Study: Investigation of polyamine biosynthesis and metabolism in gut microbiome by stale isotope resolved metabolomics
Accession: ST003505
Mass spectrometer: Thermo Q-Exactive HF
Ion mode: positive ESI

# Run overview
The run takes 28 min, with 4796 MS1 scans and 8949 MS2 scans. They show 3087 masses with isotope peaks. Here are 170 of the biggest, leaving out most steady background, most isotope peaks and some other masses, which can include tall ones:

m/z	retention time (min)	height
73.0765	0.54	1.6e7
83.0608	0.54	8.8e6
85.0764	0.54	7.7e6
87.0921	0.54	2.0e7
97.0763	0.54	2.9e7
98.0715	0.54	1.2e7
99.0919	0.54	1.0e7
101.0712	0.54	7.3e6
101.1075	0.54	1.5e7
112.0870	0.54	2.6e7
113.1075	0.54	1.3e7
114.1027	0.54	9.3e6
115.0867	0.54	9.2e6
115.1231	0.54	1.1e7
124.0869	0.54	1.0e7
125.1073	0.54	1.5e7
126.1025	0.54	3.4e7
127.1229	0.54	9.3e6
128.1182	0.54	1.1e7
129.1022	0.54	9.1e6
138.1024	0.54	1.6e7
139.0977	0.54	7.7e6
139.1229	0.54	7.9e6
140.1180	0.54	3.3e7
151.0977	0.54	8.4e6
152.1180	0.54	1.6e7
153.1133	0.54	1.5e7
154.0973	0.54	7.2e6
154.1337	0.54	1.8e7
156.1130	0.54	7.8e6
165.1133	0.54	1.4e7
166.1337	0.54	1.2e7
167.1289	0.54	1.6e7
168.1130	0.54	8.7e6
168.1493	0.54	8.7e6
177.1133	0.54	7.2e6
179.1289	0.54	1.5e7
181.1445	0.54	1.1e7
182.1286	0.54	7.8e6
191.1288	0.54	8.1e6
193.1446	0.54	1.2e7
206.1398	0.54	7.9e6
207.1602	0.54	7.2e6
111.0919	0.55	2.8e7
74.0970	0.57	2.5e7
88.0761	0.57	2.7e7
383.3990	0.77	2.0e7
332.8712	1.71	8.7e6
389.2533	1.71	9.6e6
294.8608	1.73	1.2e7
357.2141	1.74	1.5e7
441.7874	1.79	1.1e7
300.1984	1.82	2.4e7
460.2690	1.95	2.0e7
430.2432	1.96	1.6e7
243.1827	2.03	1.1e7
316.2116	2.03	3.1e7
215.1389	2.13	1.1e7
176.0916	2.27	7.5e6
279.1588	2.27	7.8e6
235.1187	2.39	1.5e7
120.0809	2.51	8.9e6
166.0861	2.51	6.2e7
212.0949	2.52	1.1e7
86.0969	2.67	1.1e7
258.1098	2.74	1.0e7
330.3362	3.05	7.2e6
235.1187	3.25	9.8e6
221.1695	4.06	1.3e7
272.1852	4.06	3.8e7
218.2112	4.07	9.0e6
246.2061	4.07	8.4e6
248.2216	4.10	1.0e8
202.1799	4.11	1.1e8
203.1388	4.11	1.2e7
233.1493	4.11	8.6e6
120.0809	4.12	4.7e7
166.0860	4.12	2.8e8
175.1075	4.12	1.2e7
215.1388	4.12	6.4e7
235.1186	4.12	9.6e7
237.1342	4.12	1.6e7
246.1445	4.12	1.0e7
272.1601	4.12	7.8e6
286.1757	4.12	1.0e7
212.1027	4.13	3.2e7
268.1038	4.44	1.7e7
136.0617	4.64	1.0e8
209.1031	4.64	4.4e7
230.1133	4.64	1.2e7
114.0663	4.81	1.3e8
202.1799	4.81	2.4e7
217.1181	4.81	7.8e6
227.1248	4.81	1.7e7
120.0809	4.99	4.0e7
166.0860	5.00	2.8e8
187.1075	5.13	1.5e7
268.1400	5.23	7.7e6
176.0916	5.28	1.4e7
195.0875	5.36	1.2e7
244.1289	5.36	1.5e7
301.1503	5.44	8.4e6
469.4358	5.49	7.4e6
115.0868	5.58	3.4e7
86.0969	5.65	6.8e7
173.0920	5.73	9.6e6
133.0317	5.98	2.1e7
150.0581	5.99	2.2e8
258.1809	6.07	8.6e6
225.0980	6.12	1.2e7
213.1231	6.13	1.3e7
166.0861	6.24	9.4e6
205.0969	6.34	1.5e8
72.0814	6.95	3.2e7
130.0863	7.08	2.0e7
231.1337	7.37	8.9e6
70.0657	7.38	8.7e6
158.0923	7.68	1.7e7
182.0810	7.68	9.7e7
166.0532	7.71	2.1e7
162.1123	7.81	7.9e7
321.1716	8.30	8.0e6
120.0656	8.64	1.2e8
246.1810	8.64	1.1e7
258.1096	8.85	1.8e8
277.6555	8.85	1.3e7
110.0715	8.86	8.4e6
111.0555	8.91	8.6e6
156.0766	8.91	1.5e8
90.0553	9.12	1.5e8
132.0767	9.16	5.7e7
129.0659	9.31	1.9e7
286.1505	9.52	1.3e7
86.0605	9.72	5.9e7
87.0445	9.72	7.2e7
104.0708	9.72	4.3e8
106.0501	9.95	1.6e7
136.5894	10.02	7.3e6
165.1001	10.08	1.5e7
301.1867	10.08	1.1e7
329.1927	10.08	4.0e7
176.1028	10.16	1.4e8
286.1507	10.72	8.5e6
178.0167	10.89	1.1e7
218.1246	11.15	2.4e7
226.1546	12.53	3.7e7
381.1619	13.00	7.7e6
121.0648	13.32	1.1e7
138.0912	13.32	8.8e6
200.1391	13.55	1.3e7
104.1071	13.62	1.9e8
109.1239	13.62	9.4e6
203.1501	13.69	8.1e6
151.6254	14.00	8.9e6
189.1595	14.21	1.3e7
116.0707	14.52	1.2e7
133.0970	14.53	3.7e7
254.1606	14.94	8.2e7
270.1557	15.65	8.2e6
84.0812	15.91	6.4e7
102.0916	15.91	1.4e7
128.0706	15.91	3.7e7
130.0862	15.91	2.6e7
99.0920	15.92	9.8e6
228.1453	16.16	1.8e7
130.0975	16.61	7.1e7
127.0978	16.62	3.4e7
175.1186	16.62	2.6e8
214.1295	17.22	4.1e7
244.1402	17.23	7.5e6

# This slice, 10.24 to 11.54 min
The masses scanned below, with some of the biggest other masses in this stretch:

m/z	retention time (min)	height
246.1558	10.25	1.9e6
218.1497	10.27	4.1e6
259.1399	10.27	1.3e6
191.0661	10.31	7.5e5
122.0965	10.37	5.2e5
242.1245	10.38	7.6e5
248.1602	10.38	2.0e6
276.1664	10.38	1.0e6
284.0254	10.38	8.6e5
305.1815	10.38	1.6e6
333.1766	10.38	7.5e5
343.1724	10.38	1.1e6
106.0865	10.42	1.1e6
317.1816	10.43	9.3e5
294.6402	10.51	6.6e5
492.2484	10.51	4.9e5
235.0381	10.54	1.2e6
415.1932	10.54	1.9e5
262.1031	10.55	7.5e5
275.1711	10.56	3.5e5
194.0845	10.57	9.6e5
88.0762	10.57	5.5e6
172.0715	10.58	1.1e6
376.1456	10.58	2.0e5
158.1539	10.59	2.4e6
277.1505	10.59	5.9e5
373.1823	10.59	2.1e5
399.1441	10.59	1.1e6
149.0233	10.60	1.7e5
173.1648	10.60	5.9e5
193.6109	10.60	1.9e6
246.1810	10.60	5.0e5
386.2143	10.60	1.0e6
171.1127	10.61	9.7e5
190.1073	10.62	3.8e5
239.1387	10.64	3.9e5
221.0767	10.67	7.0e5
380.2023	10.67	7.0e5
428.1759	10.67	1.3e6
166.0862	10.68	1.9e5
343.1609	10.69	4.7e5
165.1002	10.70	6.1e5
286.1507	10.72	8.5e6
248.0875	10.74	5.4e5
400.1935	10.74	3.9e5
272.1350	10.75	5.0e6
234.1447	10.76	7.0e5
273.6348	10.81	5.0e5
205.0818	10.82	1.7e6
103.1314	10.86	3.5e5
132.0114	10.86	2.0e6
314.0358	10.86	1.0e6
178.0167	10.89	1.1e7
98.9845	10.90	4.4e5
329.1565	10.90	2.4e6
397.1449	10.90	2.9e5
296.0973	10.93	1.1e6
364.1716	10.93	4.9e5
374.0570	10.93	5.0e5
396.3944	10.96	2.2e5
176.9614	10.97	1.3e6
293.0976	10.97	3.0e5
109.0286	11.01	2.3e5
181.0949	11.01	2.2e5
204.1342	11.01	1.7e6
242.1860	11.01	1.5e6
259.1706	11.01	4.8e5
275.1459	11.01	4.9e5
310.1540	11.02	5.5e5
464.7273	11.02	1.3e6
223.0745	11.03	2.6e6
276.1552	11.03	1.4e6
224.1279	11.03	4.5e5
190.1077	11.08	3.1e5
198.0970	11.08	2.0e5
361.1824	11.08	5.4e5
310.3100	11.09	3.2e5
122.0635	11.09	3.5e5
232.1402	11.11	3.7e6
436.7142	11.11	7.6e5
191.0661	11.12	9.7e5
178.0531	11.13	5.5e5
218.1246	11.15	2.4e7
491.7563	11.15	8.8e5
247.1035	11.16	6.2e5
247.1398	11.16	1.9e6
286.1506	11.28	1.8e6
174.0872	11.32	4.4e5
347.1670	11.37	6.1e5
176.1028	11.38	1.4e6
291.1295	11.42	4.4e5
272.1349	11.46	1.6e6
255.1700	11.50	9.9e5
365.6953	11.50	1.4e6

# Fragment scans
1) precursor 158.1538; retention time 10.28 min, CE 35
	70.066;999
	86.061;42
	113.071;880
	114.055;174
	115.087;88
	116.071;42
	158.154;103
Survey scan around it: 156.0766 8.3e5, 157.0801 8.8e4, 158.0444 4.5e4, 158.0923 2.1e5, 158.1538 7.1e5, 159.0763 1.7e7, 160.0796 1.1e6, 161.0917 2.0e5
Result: Tentative composition C9H20NO+.

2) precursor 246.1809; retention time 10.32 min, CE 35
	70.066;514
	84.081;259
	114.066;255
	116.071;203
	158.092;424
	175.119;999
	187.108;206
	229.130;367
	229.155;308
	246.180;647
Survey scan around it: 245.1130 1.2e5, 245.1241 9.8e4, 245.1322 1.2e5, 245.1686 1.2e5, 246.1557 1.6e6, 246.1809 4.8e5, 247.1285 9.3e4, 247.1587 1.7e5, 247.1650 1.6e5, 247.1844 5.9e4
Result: The ion is C11H24N3O3+. Confidence 1.00. The spectrum may be mixed.
Fragment ions:
- 246.180 precursor
- 229.155 C11H21N2O3+ (NH3 lost)
- 187.108 C8H15N2O3+ (C3H9N lost)
- 158.092 C6H12N3O2+ (C5H12O lost)
- 116.071 C5H10NO2+ (C6H14N2O lost)
- 114.066 C4H8N3O+ (C7H16O2 lost)
- 84.081 C5H10N+ (C6H14N2O3 lost)
- 70.066 C4H8N+ (C7H16N2O3 lost)

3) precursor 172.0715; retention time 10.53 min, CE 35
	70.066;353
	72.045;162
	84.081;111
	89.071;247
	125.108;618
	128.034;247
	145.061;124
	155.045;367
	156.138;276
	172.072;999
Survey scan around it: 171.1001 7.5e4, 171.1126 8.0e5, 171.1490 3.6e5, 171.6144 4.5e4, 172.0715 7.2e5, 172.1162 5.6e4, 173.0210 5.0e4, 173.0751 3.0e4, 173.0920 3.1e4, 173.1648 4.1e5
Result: Tentative composition C6H10N3O3+. Confidence 0.63.
Fragment ions:
- 172.072 precursor
- 155.045 C6H7N2O3+ (NH3 lost)
- 145.061 C5H9N2O3+ (HCN lost)
- 128.034 C5H6NO3+ (CH4N2 lost)
- 89.071 C3H9N2O+ (C3HNO2 lost)
- 84.081 C5H10N+ (CN2O3 lost)
- 72.045 C3H6NO+ (C3H4N2O2 lost)
- 70.066 C4H8N+ (C2H2N2O3 lost)

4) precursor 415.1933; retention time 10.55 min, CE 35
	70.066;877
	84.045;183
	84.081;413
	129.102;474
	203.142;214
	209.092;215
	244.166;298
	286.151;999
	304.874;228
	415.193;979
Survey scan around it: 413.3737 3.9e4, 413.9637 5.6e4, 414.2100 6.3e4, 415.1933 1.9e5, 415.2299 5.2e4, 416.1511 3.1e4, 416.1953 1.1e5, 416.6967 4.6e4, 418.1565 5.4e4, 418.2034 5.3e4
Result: Precursor loses C5H7NO3 to 286.151. Low-mass fragments fit 129.102 C6H13N2O+, 84.081 C5H10N+, 84.045 C4H6NO+, 70.066 C4H8N+. Formula: undetermined. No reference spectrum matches.

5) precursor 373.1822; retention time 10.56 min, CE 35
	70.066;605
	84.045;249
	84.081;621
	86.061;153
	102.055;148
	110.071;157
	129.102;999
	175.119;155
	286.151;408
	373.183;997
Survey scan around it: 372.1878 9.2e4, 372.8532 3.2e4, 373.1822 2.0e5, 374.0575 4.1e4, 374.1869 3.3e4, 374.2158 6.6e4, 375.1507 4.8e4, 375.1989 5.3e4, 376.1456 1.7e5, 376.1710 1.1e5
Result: Low-mass fragments fit 129.102 C6H13N2O+, 110.071 C5H8N3+, 102.055 C4H8NO2+, 86.061 C4H8NO+, 84.081 C5H10N+, 84.045 C4H6NO+, 70.066 C4H8N+. Formula candidates: C14H25N6O6+ 0.49; C13H29N2O10+ 0.16. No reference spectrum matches.

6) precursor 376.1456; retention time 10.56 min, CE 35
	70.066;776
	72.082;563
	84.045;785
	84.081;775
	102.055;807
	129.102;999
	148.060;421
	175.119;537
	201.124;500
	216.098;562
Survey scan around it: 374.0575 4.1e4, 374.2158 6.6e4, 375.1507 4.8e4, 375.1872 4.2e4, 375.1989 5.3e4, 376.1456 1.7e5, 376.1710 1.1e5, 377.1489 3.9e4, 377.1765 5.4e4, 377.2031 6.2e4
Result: Formula candidates: C13H22N5O8+ 0.57. If right, neutral C13H21N5O8, [M+H]+. Under C13H22N5O8+: fragment formulas: 216.098 C8H14N3O4+, 201.124 C9H17N2O3+, 175.119 C6H15N4O2+, 148.060 C5H10NO4+, 129.102 C6H13N2O+, 102.055 C4H8NO2+, 84.081 C5H10N+, 84.045 C4H6NO+, 72.082 C4H10N+, 70.066 C4H8N+. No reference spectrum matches.

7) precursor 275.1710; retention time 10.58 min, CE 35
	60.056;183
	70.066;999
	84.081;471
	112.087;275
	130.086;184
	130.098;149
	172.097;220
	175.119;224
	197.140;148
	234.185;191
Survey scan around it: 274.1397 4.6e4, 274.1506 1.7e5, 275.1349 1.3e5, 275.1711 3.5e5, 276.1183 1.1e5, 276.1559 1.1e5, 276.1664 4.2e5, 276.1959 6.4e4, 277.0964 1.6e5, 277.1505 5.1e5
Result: Ion C11H23N4O4+, likely [M+H]+ of C11H22N4O4; structure open. Confidence 0.76.
Fragment ions:
- 197.140 C9H17N4O+ (C2H6O3 lost)
- 175.119 C6H15N4O2+ (C5H8O2 lost)
- 172.097 C8H14NO3+ (C3H9N3O lost)
- 130.098 C5H12N3O+ (C6H11NO3 lost)
- 130.086 C6H12NO2+ (C5H11N3O2 lost)
- 112.087 C5H10N3+ (C6H13NO4 lost)
- 84.081 C5H10N+ (C6H13N3O4 lost)
- 70.066 C4H8N+

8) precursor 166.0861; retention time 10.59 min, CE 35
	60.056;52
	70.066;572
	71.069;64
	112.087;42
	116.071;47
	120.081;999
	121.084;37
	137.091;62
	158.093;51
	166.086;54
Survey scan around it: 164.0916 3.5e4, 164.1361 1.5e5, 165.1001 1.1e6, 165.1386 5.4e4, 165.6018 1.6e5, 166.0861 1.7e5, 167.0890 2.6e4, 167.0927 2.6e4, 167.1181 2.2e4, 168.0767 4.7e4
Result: Tentative composition C9H12NO2+. This spectrum alone may not be enough to confirm it. Confidence 0.75.
Fragment ions:
- 166.086 precursor
- 120.081 C8H10N+ (CH2O2 lost)
- 116.071 C5H10NO2+ (C4H2 lost)
- 70.066 C4H8N+ (C5H4O2 lost)
Structure candidates for C9H11NO2 [M+H]+, most likely first:
- Phenylalanine, NC(Cc1ccccc1)C(=O)O 8%
- Atrolactamide, CC(O)(C(N)=O)c1ccccc1 3%
- something else 89%

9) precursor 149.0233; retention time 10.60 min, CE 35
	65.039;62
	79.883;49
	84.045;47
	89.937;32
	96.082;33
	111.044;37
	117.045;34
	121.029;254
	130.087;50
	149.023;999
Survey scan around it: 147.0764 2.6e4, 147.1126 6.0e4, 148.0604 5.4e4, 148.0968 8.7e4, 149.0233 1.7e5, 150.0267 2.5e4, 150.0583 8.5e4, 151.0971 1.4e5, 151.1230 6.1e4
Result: The ion is C8H5O3+.

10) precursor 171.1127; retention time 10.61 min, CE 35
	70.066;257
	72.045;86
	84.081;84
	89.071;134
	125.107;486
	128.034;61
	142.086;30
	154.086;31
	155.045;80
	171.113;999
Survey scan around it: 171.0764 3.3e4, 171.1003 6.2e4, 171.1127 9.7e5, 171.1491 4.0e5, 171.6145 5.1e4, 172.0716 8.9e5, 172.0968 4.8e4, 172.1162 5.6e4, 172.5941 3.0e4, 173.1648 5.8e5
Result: The ion is C8H15N2O2+. Confidence 1.00. Class: Carboxylic acids and derivatives.
Fragment ions:
- 171.113 precursor
- 154.086 C8H12NO2+ (NH3 lost)
- 142.086 C7H12NO2+ (CH3N lost)
- 125.107 C7H13N2+ (CH2O2 lost)
- 89.071 C3H9N2O+ (C5H6O lost)
- 84.081 C5H10N+ (C3H5NO2 lost)
- 72.045 C3H6NO+ (C5H9NO lost)
- 70.066 C4H8N+ (C4H7NO2 lost)

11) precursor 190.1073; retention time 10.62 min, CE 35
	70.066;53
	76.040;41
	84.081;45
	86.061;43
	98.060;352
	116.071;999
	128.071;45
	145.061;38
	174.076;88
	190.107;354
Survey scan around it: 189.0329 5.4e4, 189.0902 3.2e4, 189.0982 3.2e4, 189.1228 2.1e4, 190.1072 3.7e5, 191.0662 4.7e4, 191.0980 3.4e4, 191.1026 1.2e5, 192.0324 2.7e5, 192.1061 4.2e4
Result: The ion is C8H16NO4+. Confidence 1.00. Class: Carboxylic acids and derivatives.
Fragment ions:
- 190.107 precursor
- 174.076 C7H12NO4+ (CH4 lost)
- 128.071 C6H10NO2+ (C2H6O2 lost)
- 116.071 C5H10NO2+ (C3H6O2 lost)
- 98.060 C5H8NO+ (C3H8O3 lost)
- 86.061 C4H8NO+ (C4H8O3 lost)
- 84.081 C5H10N+ (C3H6O4 lost)
- 76.040 C2H6NO2+ (C6H10O2 lost)
- 70.066 C4H8N+ (C4H8O4 lost)

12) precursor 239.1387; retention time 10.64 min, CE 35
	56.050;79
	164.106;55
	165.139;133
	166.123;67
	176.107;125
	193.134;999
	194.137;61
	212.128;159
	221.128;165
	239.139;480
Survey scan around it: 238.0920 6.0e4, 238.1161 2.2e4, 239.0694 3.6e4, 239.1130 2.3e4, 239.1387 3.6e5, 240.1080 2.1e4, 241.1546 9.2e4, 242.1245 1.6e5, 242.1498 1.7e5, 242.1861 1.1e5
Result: The ion is C12H19N2O3+. Confidence 0.98. Class: Carboxylic acids and derivatives.
Fragment ions:
- 239.139 precursor
- 221.128 C12H17N2O2+ (H2O lost)
- 212.128 C11H18NO3+ (HCN lost)
- 193.134 C11H17N2O+ (CH2O2 lost)
- 176.107 C11H14NO+ (CH5NO2 lost)
- 166.123 C10H16NO+ (C2H3NO2 lost)
- 165.139 C10H17N2+ (C2H2O3 lost)
- 164.106 C10H14NO+ (C2H5NO2 lost)
- 56.050 C3H6N+ (C9H13NO3 lost)
Structure candidates for C12H18N2O3 [M+H]+, most likely first:
- O=C(O)C1C2CNCC(C2)C2CCCC(=O)N21 4%
- 2-amino-6-(2-formyl-5-methylpyrrol-1-yl)hexanoic acid, Cc1ccc(C=O)n1CCCCC(N)C(=O)O (in silico) 4%
- O=C(O)C1CC2(CN1)CC1(CCCC1)NC2=O 3%
- something else 89%

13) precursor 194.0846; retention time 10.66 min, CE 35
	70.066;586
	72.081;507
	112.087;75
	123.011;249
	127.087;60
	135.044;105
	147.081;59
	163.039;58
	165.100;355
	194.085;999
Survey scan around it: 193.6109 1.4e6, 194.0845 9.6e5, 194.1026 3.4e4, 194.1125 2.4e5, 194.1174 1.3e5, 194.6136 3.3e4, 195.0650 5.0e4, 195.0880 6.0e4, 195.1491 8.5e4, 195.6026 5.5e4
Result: Tentative composition C7H16NO3S+. Confidence 0.79. The spectrum may be mixed.
Fragment ions:
- 194.085 precursor
- 123.011 C3H7O3S+ (C4H9N lost)
- 72.081 C4H10N+ (C3H6O3S lost)
- 70.066 C4H8N+ (C3H8O3S lost)
Structure candidates, most likely first:
- C=C[N+](C)(C)CCCS(=O)(=O)O as [M]+ (in silico) 13%
- 3-[2-hydroxypropyl(methyl)amino]propane-1-sulfonic acid, CC(O)CN(C)CCCS(=O)(=O)O as [M+H-H2O]+ 5%
- C[N+](C)(CCO)CCCS(=O)(=O)[O-] as [M+H-H2O]+ 4%
- something else 78%

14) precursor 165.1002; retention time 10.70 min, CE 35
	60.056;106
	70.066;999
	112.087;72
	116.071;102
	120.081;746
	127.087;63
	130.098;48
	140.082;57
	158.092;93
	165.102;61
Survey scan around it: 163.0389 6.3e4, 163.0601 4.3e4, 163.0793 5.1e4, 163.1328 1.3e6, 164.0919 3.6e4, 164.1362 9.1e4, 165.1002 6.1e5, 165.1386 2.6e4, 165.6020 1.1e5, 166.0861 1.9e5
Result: Ion C9H13N2O+, likely [M+H]+ of C9H12N2O; structure open. Confidence 0.88.
Fragment ions:
- 165.102 precursor
- 127.087 C6H11N2O+ (C3H2 lost)
- 120.081 C8H10N+ (CH3NO lost)
- 70.066 C4H8N+ (C5H5NO lost)

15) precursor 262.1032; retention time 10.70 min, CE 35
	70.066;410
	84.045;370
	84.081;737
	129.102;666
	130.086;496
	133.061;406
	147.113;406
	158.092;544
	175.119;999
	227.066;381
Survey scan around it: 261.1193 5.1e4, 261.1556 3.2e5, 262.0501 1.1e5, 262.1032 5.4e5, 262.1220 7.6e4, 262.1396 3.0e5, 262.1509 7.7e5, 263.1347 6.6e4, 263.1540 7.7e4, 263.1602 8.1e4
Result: Ion C9H16N3O6+, likely [M+H]+ of C9H15N3O6; structure open. Confidence 0.94. Class: Carboxylic acids and derivatives. The spectrum may be mixed.
Fragment ions:
- 227.066 C9H11N2O5+ (H2O + NH3 lost)
- 158.092 C6H12N3O2+ (C3H4O4 lost)
- 147.113 C6H15N2O2+ (C3HNO4 lost)
- 133.061 C4H9N2O3+ (C5H7NO3 lost)
- 130.086 C6H12NO2+ (C3H4N2O4 lost)
- 129.102 C6H13N2O+ (C3H3NO5 lost)
- 84.081 C5H10N+ (C4H6N2O6 lost)
- 84.045 C4H6NO+ (C5H10N2O5 lost)
- 70.066 C4H8N+ (C5H8N2O6 lost)
Structure candidates for C9H15N3O6 [M+H]+, most likely first:
- aspartylglutamine, NC(=O)CCC(NC(=O)C(N)CC(=O)O)C(=O)O 11%
- Asn-Glu, NC(=O)CC(N)C(=O)NC(CCC(=O)O)C(=O)O 6%
- glu-asn, NC(=O)CC(NC(=O)C(N)CCC(=O)O)C(=O)O 4%
- something else 79%

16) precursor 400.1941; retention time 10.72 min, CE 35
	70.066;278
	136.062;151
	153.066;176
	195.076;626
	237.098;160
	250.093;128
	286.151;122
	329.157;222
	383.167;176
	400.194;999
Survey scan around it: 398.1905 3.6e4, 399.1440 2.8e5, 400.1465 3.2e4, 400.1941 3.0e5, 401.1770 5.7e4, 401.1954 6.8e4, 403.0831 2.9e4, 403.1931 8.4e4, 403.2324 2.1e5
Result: Low-mass fragments fit 153.066 C7H9N2O2+, 136.062 C5H6N5+, 70.066 C4H8N+. Formula: undetermined. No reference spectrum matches.

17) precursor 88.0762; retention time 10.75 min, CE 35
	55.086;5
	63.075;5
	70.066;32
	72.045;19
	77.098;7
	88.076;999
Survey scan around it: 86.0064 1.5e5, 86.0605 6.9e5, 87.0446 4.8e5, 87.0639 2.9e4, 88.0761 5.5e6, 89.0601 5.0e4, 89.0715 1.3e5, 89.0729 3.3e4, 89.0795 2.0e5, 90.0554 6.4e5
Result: Precursor loses H2O to 70.066. Low-mass fragments fit 72.045 C3H6NO+, 70.066 C4H8N+. Formula: undetermined. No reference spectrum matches.

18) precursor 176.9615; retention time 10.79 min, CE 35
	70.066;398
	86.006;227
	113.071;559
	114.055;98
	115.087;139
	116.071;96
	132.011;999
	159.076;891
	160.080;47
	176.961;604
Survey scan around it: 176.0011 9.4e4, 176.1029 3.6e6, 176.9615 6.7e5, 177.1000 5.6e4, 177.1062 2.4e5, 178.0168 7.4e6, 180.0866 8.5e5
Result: Formula: undetermined. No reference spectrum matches.

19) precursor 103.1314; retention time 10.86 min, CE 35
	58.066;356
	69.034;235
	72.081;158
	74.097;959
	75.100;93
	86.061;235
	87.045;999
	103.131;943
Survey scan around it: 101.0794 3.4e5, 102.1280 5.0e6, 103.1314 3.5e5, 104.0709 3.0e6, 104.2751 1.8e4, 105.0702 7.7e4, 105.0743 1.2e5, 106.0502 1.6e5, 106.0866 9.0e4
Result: Formula: undetermined. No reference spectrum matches.

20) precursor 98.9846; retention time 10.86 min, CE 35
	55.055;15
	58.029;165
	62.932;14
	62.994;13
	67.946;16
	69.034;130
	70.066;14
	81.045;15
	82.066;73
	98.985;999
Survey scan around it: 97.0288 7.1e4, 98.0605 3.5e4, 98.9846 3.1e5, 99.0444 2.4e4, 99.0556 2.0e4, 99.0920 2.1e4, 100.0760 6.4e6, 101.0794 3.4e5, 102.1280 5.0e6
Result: Tentative composition H4O4P+. Possibly formed in the source.

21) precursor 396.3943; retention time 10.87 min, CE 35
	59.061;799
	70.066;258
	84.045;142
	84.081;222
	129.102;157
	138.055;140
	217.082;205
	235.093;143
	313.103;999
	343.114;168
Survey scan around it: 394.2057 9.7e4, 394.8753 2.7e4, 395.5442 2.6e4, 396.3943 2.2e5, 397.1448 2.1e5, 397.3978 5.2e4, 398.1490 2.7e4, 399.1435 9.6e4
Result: Tentative composition C24H50N3O+. This ion alone may not settle the call. Some main peaks are unassigned, so the spectrum may be mixed.

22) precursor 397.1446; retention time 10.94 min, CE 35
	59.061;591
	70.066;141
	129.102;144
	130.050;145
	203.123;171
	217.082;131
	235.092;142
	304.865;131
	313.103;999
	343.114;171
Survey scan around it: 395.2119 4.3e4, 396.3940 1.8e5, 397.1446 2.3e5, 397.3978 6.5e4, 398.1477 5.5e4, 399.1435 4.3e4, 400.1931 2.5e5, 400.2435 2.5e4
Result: Low-mass fragments fit 130.050 C5H8NO3+, 129.102 C6H13N2O+, 70.066 C4H8N+, 59.061 C2H7N2+. Formula: undetermined. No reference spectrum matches. The spectrum may be mixed.

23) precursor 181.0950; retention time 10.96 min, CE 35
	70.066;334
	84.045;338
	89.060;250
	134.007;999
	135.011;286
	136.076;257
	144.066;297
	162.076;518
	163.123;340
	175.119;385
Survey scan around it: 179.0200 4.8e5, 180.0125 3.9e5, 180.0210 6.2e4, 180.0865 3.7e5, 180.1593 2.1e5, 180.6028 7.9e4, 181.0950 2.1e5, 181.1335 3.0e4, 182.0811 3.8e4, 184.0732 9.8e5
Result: Low-mass fragments fit 89.060 C4H9O2+, 84.045 C4H6NO+, 70.066 C4H8N+. Formula: undetermined. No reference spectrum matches.

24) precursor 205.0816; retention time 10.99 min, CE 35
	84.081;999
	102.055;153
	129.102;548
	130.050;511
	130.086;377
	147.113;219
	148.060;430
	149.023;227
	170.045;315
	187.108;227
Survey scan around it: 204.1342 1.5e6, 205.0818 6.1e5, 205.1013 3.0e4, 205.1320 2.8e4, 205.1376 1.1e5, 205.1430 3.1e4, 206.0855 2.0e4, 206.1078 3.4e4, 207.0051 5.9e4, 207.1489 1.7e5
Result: [M+H]+ of C7H12N2O5; a weak lead is glycyl-glutamate, NCC(=O)NC(CCC(=O)O)C(=O)O or something close to it. Confidence 0.66. Class: Carboxylic acids and derivatives.
Fragment ions:
- 170.045 C7H8NO4+ (H2O + NH3 lost)
- 148.060 C5H10NO4+ (C2H3NO lost)
- 130.086 C6H12NO2+ (CHNO3 lost)
- 130.050 C5H8NO3+ (C2H5NO2 lost)
- 102.055 C4H8NO2+ (C3H5NO3 lost)
- 84.081 C5H10N+ (C2H3NO5 lost)

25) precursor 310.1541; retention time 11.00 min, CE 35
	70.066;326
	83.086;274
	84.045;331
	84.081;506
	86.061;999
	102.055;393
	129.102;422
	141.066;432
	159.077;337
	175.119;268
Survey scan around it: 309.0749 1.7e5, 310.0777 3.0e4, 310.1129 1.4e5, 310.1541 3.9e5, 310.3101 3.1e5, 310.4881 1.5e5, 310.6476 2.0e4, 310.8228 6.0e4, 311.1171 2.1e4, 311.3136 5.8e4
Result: Low-mass fragments fit 159.077 C6H11N2O3+, 141.066 C6H9N2O2+, 129.102 C6H13N2O+, 102.055 C4H8NO2+, 86.061 C4H8NO+, 84.081 C5H10N+, 84.045 C4H6NO+, 83.086 C6H11+, 70.066 C4H8N+. Formula candidates: C18H20N3O2+ 0.09. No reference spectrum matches. The spectrum may be mixed.

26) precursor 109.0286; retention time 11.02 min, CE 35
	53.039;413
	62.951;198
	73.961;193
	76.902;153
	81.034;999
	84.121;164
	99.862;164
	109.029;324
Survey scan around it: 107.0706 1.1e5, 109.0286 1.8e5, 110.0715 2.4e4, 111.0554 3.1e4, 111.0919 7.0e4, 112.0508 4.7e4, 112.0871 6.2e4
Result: Ion C6H5O2+, likely [M+H]+ of C6H4O2; structure open. Confidence 0.74.
Fragment ions:
- 109.029 precursor
- 81.034 C5H5O+ (CO lost)
- 53.039 C4H5+ (C2O2 lost)
Structure candidates for C6H4O2 [M+H]+, most likely first:
- 1,4-benzoquinone, O=C1C=CC(=O)C=C1 44%
- something else 56%

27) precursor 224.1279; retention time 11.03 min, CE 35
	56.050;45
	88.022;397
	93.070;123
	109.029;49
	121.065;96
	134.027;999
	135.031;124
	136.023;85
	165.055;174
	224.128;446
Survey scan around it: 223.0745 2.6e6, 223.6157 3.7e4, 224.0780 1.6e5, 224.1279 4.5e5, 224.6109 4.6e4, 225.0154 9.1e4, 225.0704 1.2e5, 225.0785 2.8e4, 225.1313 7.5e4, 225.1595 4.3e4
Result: Tentative composition C12H18NO3+. Some main peaks are unassigned, so the spectrum may be mixed.

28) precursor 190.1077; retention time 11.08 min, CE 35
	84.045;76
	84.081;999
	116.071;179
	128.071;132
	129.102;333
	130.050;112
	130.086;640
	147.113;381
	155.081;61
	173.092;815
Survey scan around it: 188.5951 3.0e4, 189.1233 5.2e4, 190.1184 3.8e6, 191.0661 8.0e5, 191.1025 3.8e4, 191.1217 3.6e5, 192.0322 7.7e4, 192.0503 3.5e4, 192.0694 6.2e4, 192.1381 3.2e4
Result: Tentative composition C8H16NO4+. Confidence 0.76. The spectrum may be mixed.
Fragment ions:
- 130.086 C6H12NO2+ (C2H4O2 lost)
- 130.050 C5H8NO3+ (C3H8O lost)
- 128.071 C6H10NO2+ (C2H6O2 lost)
- 116.071 C5H10NO2+ (C3H6O2 lost)
- 84.081 C5H10N+ (C3H6O4 lost)
- 84.045 C4H6NO+ (C4H10O3 lost)

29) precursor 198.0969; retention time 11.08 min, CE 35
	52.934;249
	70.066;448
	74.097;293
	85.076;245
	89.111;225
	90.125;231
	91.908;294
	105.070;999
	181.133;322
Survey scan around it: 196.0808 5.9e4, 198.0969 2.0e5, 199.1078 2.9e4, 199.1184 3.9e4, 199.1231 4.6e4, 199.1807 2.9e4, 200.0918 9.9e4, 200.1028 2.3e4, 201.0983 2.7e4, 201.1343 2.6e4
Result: Tentative composition C6H16NO6+. This ion alone may not settle the call. Some main peaks are unassigned, so the spectrum may be mixed.

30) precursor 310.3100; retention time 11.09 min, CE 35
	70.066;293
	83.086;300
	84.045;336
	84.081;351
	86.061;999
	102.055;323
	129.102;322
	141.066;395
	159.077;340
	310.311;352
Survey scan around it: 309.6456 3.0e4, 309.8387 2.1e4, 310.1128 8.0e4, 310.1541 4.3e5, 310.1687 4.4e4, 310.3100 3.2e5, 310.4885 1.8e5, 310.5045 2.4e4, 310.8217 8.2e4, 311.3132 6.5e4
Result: A weak lead: FA 20:1 amide, C20H39NO, [M+H]+. Confidence 0.53. The spectrum may be mixed.
Fragment ions:
- 310.311 precursor
- 86.061 C4H8NO+
- 84.081 C5H10N+
- 84.045 C4H6NO+
- 83.086 C6H11+
- 70.066 C4H8N+

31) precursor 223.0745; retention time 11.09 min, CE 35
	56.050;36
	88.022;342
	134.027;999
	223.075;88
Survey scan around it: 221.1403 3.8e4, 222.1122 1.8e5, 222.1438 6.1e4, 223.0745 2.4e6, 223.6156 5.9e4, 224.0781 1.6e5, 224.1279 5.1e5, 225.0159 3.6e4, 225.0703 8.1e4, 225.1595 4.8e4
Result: [M+H]+ of C7H14N2O4S, probably Cystathionine, NC(CCSCC(N)C(=O)O)C(=O)O. Confidence 0.89. Class: Carboxylic acids and derivatives.
Fragment ions:
- 223.075 precursor
- 134.027 C4H8NO2S+ (C3H7NO2 lost)
- 88.022 C3H6NS+ (C4H9NO4 lost)
Structure candidates for C7H14N2O4S [M+H]+, most likely first:
- Cystathionine, NC(CCSCC(N)C(=O)O)C(=O)O 89%
- something else 11%

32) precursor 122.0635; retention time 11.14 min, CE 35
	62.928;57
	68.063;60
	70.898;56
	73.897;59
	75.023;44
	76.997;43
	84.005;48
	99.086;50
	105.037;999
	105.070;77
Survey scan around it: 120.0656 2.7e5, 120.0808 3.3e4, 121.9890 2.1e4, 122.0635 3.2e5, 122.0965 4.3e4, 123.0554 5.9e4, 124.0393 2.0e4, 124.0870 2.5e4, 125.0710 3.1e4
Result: Tentative composition C4H12NOS+. Confidence 0.70.
Fragment ions:
- 105.037 C4H9OS+ (NH3 lost)

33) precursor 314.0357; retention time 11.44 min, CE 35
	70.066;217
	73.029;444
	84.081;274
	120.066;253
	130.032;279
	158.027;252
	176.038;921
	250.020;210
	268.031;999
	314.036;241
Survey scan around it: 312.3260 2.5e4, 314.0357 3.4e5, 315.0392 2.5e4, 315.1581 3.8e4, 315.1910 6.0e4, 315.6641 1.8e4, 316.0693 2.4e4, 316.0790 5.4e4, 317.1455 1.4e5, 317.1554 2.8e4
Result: Ion C9H16NO7S2+, likely [M+H]+ of C9H15NO7S2; structure open. Confidence 0.94. Class: Carboxylic acids and derivatives.
Fragment ions:
- 314.036 precursor
- 268.031 C8H14NO5S2+ (CH2O2 lost)
- 250.020 C8H12NO4S2+ (CH2O2 + H2O lost)
- 176.038 C6H10NO3S+ (C3H6O4S lost)
- 158.027 C6H8NO2S+ (C3H8O5S lost)
- 130.032 C5H8NOS+ (C4H8O6S lost)
- 120.066 C4H10NO3+ (C5H6O4S2 lost)
- 84.081 C5H10N+
- 73.029 C3H5O2+
- 70.066 C4H8N+
Structure candidates for C9H15NO7S2 [M+H]+, most likely first:
- CC(O)C(NC(CSSCC(=O)O)C(=O)O)C(=O)O (in silico) 9%
- O=C(O)CSSCC(NC(CCO)C(=O)O)C(=O)O (in silico) 5%
- something else 86%

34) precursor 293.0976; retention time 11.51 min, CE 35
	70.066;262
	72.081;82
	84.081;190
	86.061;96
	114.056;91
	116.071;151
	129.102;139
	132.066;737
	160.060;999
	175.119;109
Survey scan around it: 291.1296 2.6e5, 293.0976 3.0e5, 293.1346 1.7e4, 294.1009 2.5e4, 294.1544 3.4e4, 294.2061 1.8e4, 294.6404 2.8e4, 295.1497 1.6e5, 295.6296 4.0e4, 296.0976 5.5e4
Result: [M+H]+ of C10H16N2O8, probably EDTA, O=C(O)CN(CCN(CC(=O)O)CC(=O)O)CC(=O)O. Confidence 0.88. Class: Carboxylic acids and derivatives. A better scan would help confirm this.
Fragment ions:
- 160.060 C6H10NO4+ from *CCN(CC(=O)O)CC(=O)O
- 132.066 C5H10NO3+ (C5H7NO5 lost)
- 129.102 C6H13N2O+ (C4H4O7 lost)
- 116.071 C5H10NO2+ (C5H7NO6 lost)
- 114.056 C5H8NO2+ (C5H9NO6 lost)
- 86.061 C4H8NO+
- 84.081 C5H10N+
- 72.081 C4H10N+
- 70.066 C4H8N+
Structure candidates for C10H16N2O8 [M+H]+, most likely first:
- EDTA, O=C(O)CN(CCN(CC(=O)O)CC(=O)O)CC(=O)O 88%
- something else 12%

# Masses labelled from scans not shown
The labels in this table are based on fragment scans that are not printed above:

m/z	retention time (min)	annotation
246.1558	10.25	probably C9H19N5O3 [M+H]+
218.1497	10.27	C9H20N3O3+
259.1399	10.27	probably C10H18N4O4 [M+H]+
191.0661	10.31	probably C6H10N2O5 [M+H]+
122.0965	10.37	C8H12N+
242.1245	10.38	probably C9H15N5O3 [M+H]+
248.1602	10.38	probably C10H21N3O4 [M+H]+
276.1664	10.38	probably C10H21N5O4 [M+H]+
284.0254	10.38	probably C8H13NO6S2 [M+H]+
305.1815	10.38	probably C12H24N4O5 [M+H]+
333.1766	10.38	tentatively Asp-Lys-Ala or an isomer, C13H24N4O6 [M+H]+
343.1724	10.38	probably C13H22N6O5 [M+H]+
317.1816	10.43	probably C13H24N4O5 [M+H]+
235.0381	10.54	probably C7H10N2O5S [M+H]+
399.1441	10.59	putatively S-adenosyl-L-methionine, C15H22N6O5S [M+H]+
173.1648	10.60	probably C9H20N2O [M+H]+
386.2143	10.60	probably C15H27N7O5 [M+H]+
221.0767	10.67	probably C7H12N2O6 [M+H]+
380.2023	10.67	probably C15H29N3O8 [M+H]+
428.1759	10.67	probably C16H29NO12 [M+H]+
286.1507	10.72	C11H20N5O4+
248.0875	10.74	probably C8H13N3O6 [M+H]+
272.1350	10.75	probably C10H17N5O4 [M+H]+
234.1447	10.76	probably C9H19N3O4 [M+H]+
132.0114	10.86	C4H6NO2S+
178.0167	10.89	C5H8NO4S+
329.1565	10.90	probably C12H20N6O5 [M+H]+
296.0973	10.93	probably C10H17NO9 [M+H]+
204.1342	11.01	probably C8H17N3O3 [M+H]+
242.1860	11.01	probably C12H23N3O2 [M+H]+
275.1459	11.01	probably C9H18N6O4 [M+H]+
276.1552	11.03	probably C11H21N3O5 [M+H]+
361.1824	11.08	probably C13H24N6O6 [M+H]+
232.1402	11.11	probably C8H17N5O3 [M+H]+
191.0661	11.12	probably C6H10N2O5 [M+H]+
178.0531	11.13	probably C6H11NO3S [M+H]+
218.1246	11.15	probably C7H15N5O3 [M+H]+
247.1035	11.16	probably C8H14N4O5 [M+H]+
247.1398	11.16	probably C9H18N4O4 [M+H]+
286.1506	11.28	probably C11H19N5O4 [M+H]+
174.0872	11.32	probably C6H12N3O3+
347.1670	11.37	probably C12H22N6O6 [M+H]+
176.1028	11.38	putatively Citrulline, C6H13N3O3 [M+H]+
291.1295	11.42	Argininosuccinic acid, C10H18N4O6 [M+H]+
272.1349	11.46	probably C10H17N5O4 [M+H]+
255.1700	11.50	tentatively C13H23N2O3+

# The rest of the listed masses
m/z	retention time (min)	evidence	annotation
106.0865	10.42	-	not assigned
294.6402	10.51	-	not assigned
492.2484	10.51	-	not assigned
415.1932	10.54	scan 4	not assigned
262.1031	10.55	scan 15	probably C9H15N3O6 [M+H]+ (the spectrum may be mixed)
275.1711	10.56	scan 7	probably C11H22N4O4 [M+H]+
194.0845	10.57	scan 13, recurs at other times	tentatively C7H16NO3S+ (the spectrum may be mixed) (perhaps background, or a peak's tail)
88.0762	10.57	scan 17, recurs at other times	not assigned (perhaps background, or a peak's tail)
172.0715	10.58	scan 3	tentatively C6H10N3O3+
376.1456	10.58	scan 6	not assigned
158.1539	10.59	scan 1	tentatively C9H20NO+
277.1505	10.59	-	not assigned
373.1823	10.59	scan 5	not assigned
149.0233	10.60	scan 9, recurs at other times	probably C8H5O3+ (perhaps background, or a peak's tail)
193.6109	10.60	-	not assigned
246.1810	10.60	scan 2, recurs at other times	C11H24N3O3+ (the spectrum may be mixed) (perhaps background, or a peak's tail)
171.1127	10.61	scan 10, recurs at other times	C8H15N2O2+ (perhaps background, or a peak's tail)
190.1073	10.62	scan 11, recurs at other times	C8H16NO4+ (perhaps background, or a peak's tail)
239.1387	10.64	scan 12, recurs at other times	C12H19N2O3+ (perhaps background, or a peak's tail)
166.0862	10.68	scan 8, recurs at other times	tentatively C9H12NO2+ (perhaps background, or a peak's tail)
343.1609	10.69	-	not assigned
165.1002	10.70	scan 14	probably C9H12N2O [M+H]+
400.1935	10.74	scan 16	not assigned
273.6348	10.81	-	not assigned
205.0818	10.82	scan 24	tentatively glycyl-glutamate or an isomer, C7H12N2O5 [M+H]+
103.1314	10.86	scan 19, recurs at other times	not assigned (perhaps background, or a peak's tail)
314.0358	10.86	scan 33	probably C9H15NO7S2 [M+H]+
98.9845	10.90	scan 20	tentatively H4O4P+
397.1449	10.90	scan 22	not assigned
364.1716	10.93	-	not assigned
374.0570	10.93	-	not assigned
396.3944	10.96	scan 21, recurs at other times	tentatively C24H50N3O+ (the spectrum may be mixed) (perhaps background, or a peak's tail)
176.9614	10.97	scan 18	not assigned
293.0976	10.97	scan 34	likely EDTA, C10H16N2O8 [M+H]+, usually a lab contaminant
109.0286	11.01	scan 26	probably C6H4O2 [M+H]+
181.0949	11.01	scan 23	not assigned
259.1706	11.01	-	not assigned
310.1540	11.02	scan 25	not assigned
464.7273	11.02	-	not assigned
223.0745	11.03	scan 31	likely Cystathionine, C7H14N2O4S [M+H]+
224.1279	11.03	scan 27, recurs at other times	tentatively C12H18NO3+ (the spectrum may be mixed) (perhaps background, or a peak's tail)
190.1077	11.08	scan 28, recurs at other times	tentatively C8H16NO4+ (the spectrum may be mixed) (perhaps background, or a peak's tail)
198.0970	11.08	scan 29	tentatively C6H16NO6+ (the spectrum may be mixed)
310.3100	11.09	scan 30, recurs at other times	tentatively FA 20:1 amide, C20H39NO [M+H]+ (the spectrum may be mixed) (perhaps background, or a peak's tail)
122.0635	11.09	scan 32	tentatively C4H12NOS+
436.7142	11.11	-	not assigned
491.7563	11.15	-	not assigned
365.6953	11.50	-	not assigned